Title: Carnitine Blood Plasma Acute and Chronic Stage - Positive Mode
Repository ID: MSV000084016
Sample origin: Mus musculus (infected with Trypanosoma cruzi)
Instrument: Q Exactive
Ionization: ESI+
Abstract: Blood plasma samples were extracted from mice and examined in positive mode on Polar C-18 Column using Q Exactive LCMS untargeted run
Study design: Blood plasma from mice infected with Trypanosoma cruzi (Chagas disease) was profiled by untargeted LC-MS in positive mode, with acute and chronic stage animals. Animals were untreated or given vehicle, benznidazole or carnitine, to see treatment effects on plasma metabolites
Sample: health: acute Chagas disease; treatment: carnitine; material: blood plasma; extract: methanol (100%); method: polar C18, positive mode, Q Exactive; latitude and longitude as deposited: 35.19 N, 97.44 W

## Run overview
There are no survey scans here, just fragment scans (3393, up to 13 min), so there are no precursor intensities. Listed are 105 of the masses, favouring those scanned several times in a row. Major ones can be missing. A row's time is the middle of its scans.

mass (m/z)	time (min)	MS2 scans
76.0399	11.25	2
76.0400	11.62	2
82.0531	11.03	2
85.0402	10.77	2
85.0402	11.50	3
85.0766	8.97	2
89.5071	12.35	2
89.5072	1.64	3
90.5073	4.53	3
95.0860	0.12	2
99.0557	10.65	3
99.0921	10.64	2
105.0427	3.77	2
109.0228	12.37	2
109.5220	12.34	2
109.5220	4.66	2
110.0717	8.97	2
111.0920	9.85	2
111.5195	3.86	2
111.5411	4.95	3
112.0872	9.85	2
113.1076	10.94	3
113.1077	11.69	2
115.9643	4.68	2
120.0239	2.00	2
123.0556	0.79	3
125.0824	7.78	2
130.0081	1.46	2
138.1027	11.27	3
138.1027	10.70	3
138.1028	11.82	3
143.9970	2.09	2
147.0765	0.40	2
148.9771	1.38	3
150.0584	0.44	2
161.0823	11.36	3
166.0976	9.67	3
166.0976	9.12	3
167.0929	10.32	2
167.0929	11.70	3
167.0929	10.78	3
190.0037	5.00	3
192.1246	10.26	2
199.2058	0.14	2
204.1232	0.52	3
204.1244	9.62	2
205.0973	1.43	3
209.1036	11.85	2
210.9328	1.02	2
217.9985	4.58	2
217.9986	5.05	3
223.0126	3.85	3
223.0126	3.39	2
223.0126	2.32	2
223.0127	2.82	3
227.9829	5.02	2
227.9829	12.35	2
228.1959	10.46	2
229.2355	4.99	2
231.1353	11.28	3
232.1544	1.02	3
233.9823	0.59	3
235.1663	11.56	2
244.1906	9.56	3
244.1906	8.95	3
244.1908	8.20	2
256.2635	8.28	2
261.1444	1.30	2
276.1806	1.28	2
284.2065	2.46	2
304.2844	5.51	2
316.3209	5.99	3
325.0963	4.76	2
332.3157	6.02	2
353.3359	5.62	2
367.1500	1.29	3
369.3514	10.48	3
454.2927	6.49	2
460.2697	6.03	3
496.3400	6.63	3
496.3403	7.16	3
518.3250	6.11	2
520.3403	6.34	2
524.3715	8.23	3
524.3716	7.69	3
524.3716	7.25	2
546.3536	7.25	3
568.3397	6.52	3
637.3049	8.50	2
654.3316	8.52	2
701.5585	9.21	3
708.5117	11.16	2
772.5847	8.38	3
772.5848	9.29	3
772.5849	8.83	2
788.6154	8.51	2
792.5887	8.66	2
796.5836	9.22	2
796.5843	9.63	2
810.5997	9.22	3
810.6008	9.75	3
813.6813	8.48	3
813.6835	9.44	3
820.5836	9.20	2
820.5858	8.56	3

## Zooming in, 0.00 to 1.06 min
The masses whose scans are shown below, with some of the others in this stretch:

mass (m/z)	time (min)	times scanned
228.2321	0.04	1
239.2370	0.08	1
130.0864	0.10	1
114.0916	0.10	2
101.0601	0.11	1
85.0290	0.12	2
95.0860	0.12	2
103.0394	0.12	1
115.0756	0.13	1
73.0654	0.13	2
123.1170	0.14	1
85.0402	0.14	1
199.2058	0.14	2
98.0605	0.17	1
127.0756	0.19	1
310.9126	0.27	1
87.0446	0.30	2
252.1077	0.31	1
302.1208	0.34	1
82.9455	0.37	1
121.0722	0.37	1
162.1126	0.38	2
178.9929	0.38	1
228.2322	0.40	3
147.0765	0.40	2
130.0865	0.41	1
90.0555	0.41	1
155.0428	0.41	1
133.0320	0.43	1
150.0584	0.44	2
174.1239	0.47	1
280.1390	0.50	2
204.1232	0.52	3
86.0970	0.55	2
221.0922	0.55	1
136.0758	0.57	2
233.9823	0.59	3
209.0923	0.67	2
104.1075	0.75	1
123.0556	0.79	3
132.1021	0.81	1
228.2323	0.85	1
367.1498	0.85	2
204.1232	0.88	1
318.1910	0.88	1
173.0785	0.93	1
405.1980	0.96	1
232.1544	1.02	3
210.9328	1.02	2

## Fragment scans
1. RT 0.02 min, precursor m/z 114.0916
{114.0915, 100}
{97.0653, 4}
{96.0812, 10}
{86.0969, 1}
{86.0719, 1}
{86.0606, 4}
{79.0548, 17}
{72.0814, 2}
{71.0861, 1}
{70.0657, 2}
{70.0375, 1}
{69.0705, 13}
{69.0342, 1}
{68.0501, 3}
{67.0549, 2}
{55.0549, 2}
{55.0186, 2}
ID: The ion is C6H12NO+. Confidence 1.00.
Assigned peaks: 114.0915 C6H12NO+ precursor | 97.0653 C6H9O+ | 96.0812 C6H10N+ | 86.0969 C5H12N+ | 86.0606 C4H8NO+ | 79.0548 C6H7+ | 72.0814 C4H10N+ | 71.0861 C5H11+ | 70.0657 C4H8N+ | 69.0705 C5H9+ | 69.0342 C4H5O+ | 68.0501 C4H6N+ | 67.0549 C5H7+ | 55.0549 C4H7+ | 55.0186 C3H3O+

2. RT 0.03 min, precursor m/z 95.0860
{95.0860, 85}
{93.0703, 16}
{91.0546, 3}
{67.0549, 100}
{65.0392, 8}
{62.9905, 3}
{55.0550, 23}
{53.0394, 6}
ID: The ion is C7H11+. Confidence 1.00.
Structure candidates for C7H12O [M+H-H2O]+, most likely first: 13% 2E,4Z-Heptadien-1-ol, CCC=CC=CCO | 87% other
Assigned peaks: 95.0860 C7H11+ precursor | 67.0549 C5H7+ | 65.0392 C5H5+ | 55.0550 C4H7+ | 53.0394 C4H5+

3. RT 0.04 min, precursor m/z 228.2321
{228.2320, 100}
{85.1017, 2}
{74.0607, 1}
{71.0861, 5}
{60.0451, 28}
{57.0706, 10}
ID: Ion C14H30NO+, likely [M+H]+ of C14H29NO; structure open. Confidence 0.93.
Structure candidates for C14H29NO [M+H]+, most likely first: 48% N-dodecylacetamide, CCCCCCCCCCCCNC(C)=O | 52% other
Assigned peaks: 228.2320 C14H30NO+ precursor | 85.1017 C6H13+ | 71.0861 C5H11+ | 60.0451 C2H6NO+ | 57.0706 C4H9+

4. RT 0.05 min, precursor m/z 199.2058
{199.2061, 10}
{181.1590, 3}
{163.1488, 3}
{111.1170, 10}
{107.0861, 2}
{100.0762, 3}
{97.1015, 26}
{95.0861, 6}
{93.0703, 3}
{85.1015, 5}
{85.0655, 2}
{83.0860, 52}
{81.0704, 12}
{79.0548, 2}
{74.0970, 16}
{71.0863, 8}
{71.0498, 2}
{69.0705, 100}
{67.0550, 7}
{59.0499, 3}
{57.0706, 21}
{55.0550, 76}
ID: Ion C13H27O+, likely [M+H]+ of C13H26O; structure open. Confidence 0.98.
Assigned peaks: 199.2061 C13H27O+ precursor | 111.1170 C8H15+ | 97.1015 C7H13+ | 95.0861 C7H11+ | 85.1015 C6H13+ | 83.0860 C6H11+ | 81.0704 C6H9+ | 71.0863 C5H11+ | 69.0705 C5H9+ | 67.0550 C5H7+ | 57.0706 C4H9+ | 55.0550 C4H7+

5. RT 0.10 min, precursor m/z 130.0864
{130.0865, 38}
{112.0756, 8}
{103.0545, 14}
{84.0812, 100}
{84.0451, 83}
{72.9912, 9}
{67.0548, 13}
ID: Ion C6H12NO2+, likely [M+H]+ of C6H11NO2; structure open. Confidence 0.71.
Structure candidates for C6H11NO2 [M+H]+, most likely first: 18% Pipecolic acid, O=C(O)C1CCCCN1 | 14% cycloleucine, NC1(C(=O)O)CCCC1 | 4% 2-iminohexanoic acid, CCCCC(=N)C(=O)O | 64% other
Assigned peaks: 130.0865 C6H12NO2+ precursor | 112.0756 C6H10NO+ | 84.0812 C5H10N+ | 84.0451 C4H6NO+ | 67.0548 C5H7+

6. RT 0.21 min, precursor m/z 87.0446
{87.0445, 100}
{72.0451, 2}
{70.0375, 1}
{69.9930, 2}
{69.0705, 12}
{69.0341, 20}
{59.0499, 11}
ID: Ion C4H7O2+, likely [M+H]+ of C4H6O2; structure open. Confidence 0.97.
Structure candidates for C4H6O2 [M+H]+, most likely first: 6% gamma-Butyrolactone, O=C1CCCO1 | 3% Cyclopropane carboxylic acid, O=C(O)C1CC1 | 3% CC(=O)C(C)=O | 88% other
Assigned peaks: 87.0445 C4H7O2+ precursor | 69.0341 C4H5O+ | 59.0499 C3H7O+

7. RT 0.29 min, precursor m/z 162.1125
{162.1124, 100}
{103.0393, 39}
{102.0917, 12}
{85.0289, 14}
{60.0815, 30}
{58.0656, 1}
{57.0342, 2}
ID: The ion is C7H16NO3+. Confidence 1.00.
Assigned peaks: 162.1124 C7H16NO3+ precursor | 103.0393 C4H7O3+ | 102.0917 C5H12NO+ | 85.0289 C4H5O2+ | 60.0815 C3H10N+

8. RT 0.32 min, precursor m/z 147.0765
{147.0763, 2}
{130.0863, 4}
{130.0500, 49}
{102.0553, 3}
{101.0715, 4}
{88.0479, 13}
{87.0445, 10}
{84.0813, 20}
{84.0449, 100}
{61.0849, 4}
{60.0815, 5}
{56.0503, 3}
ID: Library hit: Glutamine; C5H10N2O3; [M+H]+; N=C(O)CCC(N)C(=O)O. Compound class: Organic acids and derivatives / Carboxylic acids and derivatives.
Assigned peaks: 147.0763 C5H11N2O3+ precursor | 130.0500 C5H8NO3+ | 102.0553 C4H8NO2+ | 101.0715 C4H9N2O+ | 84.0449 C4H6NO+ | 56.0503 C3H6N+

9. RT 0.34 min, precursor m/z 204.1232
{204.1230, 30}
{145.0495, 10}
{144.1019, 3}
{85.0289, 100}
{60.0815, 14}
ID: The ion is C9H18NO4+. Confidence 1.00. Likely class: Carboxylic acids and derivatives.
Assigned peaks: 204.1230 C9H18NO4+ precursor | 145.0495 C6H9O4+ | 85.0289 C4H5O2+ | 60.0815 C3H10N+

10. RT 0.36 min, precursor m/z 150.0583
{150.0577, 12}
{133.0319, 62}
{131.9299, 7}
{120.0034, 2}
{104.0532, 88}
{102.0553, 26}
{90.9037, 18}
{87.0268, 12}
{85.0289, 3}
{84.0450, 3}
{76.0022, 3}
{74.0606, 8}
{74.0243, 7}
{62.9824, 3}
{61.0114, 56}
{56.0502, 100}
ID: Level 2: Methionine | C5H11NO2S | [M+H]+ | CSCCC(N)C(=O)O Stereochemistry is not determined. (Organic acids and derivatives > Carboxylic acids and derivatives).
Assigned peaks: 150.0577 C5H12NO2S+ precursor | 133.0319 C5H9O2S+ | 104.0532 C4H10NS+ | 102.0553 C4H8NO2+ | 87.0268 C4H7S+ | 85.0289 C4H5O2+ | 84.0450 C4H6NO+ | 74.0606 C3H8NO+ | 74.0243 C2H4NO2+ | 61.0114 C2H5S+ | 56.0502 C3H6N+

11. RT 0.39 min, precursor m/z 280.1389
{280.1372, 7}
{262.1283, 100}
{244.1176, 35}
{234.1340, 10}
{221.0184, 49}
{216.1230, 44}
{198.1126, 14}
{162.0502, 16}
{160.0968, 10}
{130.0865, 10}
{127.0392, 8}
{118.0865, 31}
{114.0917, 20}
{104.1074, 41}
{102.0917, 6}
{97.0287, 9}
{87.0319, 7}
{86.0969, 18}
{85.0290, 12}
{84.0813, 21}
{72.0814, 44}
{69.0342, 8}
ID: Ion C11H22NO7+, likely [M+H]+ of C11H21NO7; structure open. Confidence 0.99. Likely class: Carboxylic acids and derivatives.
Structure candidates for C11H21NO7 [M+H]+, most likely first: 7% N-(1-Deoxy-1-fructosyl)valine, CC(C)C(NCC1(O)OC(CO)C(O)C1O)C(=O)O | 6% N-(1-deoxy-fructopyranos-1-yl)-valine betaine, CC(C)C(NCC1(O)OCC(O)C(O)C1O)C(=O)O | 5% CC(C)C(NC(C=O)C(O)C(O)C(O)CO)C(=O)O | 5% CC(C)C(NCC(=O)C(O)C(O)C(O)CO)C(=O)O | 77% other
Assigned peaks: 280.1372 C11H22NO7+ precursor | 262.1283 C11H20NO6+ | 244.1176 C11H18NO5+ | 234.1340 C10H20NO5+ | 216.1230 C10H18NO4+ | 198.1126 C10H16NO3+ | 160.0968 C7H14NO3+ | 130.0865 C6H12NO2+ | 127.0392 C6H7O3+ | 118.0865 C5H12NO2+ | 114.0917 C6H12NO+ | 104.1074 C5H14NO+ | 102.0917 C5H12NO+ | 97.0287 C5H5O2+ | 86.0969 C5H12N+ | 85.0290 C4H5O2+ | 84.0813 C5H10N+ | 72.0814 C4H10N+ | 69.0342 C4H5O+

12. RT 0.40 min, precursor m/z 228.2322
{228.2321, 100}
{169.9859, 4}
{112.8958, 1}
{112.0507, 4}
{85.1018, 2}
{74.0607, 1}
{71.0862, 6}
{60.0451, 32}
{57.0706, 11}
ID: Ion C14H30NO+, likely [M+H]+ of C14H29NO; structure open. Confidence 0.91.
Structure candidates for C14H29NO [M+H]+, most likely first: 48% N-dodecylacetamide, CCCCCCCCCCCCNC(C)=O | 52% other
Assigned peaks: 228.2321 C14H30NO+ precursor | 85.1018 C6H13+ | 71.0862 C5H11+ | 60.0451 C2H6NO+ | 57.0706 C4H9+

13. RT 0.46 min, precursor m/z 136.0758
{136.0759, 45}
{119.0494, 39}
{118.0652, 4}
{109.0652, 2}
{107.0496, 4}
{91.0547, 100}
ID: The ion is C8H10NO+. May be an in-source fragment. Confidence 1.00.
Assigned peaks: 136.0759 C8H10NO+ precursor | 119.0494 C8H7O+ | 118.0652 C8H8N+ | 107.0496 C7H7O+ | 91.0547 C7H7+

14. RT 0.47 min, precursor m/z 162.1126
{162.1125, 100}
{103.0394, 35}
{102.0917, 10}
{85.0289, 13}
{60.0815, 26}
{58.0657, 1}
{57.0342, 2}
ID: The ion is C7H16NO3+. Confidence 1.00.
Assigned peaks: 162.1125 C7H16NO3+ precursor | 103.0394 C4H7O3+ | 102.0917 C5H12NO+ | 85.0289 C4H5O2+ | 60.0815 C3H10N+ | 57.0342 C3H5O+

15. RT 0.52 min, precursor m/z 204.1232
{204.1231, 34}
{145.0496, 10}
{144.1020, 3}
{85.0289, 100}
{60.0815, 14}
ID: The ion is C9H18NO4+. Confidence 1.00. Likely class: Carboxylic acids and derivatives.
Assigned peaks: 204.1231 C9H18NO4+ precursor | 145.0496 C6H9O4+ | 85.0289 C4H5O2+ | 60.0815 C3H10N+

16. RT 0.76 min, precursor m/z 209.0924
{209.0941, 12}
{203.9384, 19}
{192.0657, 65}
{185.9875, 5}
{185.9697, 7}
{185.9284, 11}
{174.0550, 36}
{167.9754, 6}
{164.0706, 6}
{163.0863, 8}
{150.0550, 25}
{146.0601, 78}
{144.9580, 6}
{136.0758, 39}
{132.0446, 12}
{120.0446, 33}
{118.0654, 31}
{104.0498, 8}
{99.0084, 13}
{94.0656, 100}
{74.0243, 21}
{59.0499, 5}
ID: Kynurenine, C10H12N2O3, [M+H]+, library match (level 2). SMILES Nc1ccccc1C(=O)CC(N)C(=O)O. Belongs to Organooxygen compounds.
Assigned peaks: 209.0941 C10H13N2O3+ precursor | 192.0657 C10H10NO3+ | 174.0550 C10H8NO2+ | 164.0706 C9H10NO2+ | 163.0863 C9H11N2O+ | 150.0550 C8H8NO2+ | 146.0601 C9H8NO+ | 136.0758 C8H10NO+ from *CC(=O)c1ccccc1N | 132.0446 C8H6NO+ | 120.0446 C7H6NO+ from *C(=O)c1ccccc1N | 118.0654 C8H8N+ | 104.0498 C7H6N+ | 99.0084 C4H3O3+ | 94.0656 C6H8N+ from *c1ccccc1N | 74.0243 C2H4NO2+

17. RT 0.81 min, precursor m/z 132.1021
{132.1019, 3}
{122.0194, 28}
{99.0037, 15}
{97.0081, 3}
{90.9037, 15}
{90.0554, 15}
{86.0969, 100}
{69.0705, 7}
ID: The ion is C6H14NO2+. Confidence 1.00. Likely class: Carboxylic acids and derivatives. May be an in-source fragment.
Assigned peaks: 132.1019 C6H14NO2+ precursor | 90.0554 C3H8NO2+ | 86.0969 C5H12N+ | 69.0705 C5H9+

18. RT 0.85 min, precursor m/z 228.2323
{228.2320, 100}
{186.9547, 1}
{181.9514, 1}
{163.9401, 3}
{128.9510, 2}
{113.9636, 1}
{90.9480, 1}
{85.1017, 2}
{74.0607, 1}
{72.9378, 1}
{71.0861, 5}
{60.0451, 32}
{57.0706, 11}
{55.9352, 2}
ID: Ion C14H30NO+, likely [M+H]+ of C14H29NO; structure open. Confidence 0.94.
Structure candidates for C14H29NO [M+H]+, most likely first: 48% N-dodecylacetamide, CCCCCCCCCCCCNC(C)=O | 52% other
Assigned peaks: 228.2320 C14H30NO+ precursor | 85.1017 C6H13+ | 71.0861 C5H11+ | 60.0451 C2H6NO+ | 57.0706 C4H9+

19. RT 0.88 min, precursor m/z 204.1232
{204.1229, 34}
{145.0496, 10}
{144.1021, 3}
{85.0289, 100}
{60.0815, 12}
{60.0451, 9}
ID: The ion is C9H18NO4+. Confidence 1.00. Likely class: Carboxylic acids and derivatives.
Assigned peaks: 204.1229 C9H18NO4+ precursor | 145.0496 C6H9O4+ | 85.0289 C4H5O2+ | 60.0815 C3H10N+ | 60.0451 C2H6NO+

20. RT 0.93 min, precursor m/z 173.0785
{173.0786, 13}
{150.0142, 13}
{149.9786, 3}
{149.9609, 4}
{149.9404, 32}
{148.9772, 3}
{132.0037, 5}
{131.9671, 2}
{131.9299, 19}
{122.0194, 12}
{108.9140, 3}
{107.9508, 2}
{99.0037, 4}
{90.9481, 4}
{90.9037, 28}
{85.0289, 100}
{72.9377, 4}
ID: Ion formula probably C6H14NaO4+.

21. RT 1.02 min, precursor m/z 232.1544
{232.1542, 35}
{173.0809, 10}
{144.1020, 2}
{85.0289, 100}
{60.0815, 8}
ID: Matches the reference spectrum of CAR 4:0: C11H22NO4, ion [M]+. Belongs to acylcarnitine.
Assigned peaks: 232.1542 C11H22NO4+ precursor | 173.0809 C8H13O4+ | 144.1020 C7H14NO2+ | 85.0289 C4H5O2+ | 60.0815 C3H10N+

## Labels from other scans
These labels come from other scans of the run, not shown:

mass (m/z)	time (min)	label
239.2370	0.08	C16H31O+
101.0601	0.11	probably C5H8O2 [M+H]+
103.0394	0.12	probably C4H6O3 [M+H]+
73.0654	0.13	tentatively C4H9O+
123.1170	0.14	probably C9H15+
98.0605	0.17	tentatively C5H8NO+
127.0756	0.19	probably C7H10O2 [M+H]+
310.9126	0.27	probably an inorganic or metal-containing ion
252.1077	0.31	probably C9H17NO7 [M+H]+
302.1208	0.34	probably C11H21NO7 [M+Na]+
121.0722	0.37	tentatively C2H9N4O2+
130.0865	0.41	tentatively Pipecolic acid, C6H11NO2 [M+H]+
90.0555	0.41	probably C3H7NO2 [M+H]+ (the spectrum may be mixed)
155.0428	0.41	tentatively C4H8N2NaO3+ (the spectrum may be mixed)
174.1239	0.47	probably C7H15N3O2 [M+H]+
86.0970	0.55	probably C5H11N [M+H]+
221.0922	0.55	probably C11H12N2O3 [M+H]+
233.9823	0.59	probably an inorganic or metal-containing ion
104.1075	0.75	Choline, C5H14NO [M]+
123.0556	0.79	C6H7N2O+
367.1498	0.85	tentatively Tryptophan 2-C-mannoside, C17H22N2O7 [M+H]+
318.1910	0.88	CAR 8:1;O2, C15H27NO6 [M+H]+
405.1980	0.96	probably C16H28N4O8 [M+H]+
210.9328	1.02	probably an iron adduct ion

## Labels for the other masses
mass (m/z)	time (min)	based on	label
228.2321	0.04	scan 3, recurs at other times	probably C14H29NO [M+H]+ (perhaps background, or a peak's tail)
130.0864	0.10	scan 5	probably C6H11NO2 [M+H]+
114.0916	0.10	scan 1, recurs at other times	C6H12NO+ (perhaps background, or a peak's tail)
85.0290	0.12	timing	probably [M+H-H2O]+ of the molecule that gives 103.0394 (C4H6O3)
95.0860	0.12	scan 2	C7H11+
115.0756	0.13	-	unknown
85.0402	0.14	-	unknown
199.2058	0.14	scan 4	probably C13H26O [M+H]+
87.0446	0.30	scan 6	probably C4H6O2 [M+H]+
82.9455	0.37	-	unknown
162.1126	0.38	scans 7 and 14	C7H16NO3+
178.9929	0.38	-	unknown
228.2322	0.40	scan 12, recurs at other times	probably C14H29NO [M+H]+ (perhaps background, or a peak's tail)
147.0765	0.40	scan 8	putatively Glutamine, C5H10N2O3 [M+H]+
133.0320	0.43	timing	probably [M+H-NH3]+ of the molecule that gives 150.0584 (putatively Methionine)
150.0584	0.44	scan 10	putatively Methionine, C5H11NO2S [M+H]+
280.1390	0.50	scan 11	probably C11H21NO7 [M+H]+
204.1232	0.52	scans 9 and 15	C9H18NO4+
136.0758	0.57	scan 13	C8H10NO+
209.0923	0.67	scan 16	putatively Kynurenine, C10H12N2O3 [M+H]+
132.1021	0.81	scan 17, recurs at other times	C6H14NO2+ (perhaps background, or a peak's tail)
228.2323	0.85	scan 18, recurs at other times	probably C14H29NO [M+H]+ (perhaps background, or a peak's tail)
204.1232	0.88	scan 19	C9H18NO4+
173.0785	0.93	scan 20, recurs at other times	tentatively C6H14NaO4+ (perhaps background, or a peak's tail)
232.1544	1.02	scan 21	putatively CAR 4:0, C11H22NO4 [M]+

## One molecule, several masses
- At 0.12 min, 2 masses probably come from one molecule, C4H6O3: 103.0394 [M+H]+ and 85.0290 [M+H-H2O]+.
- At 0.44 min, 2 masses probably come from one molecule, putatively Methionine (C5H11NO2S): 150.0584 [M+H]+ and 133.0320 [M+H-NH3]+.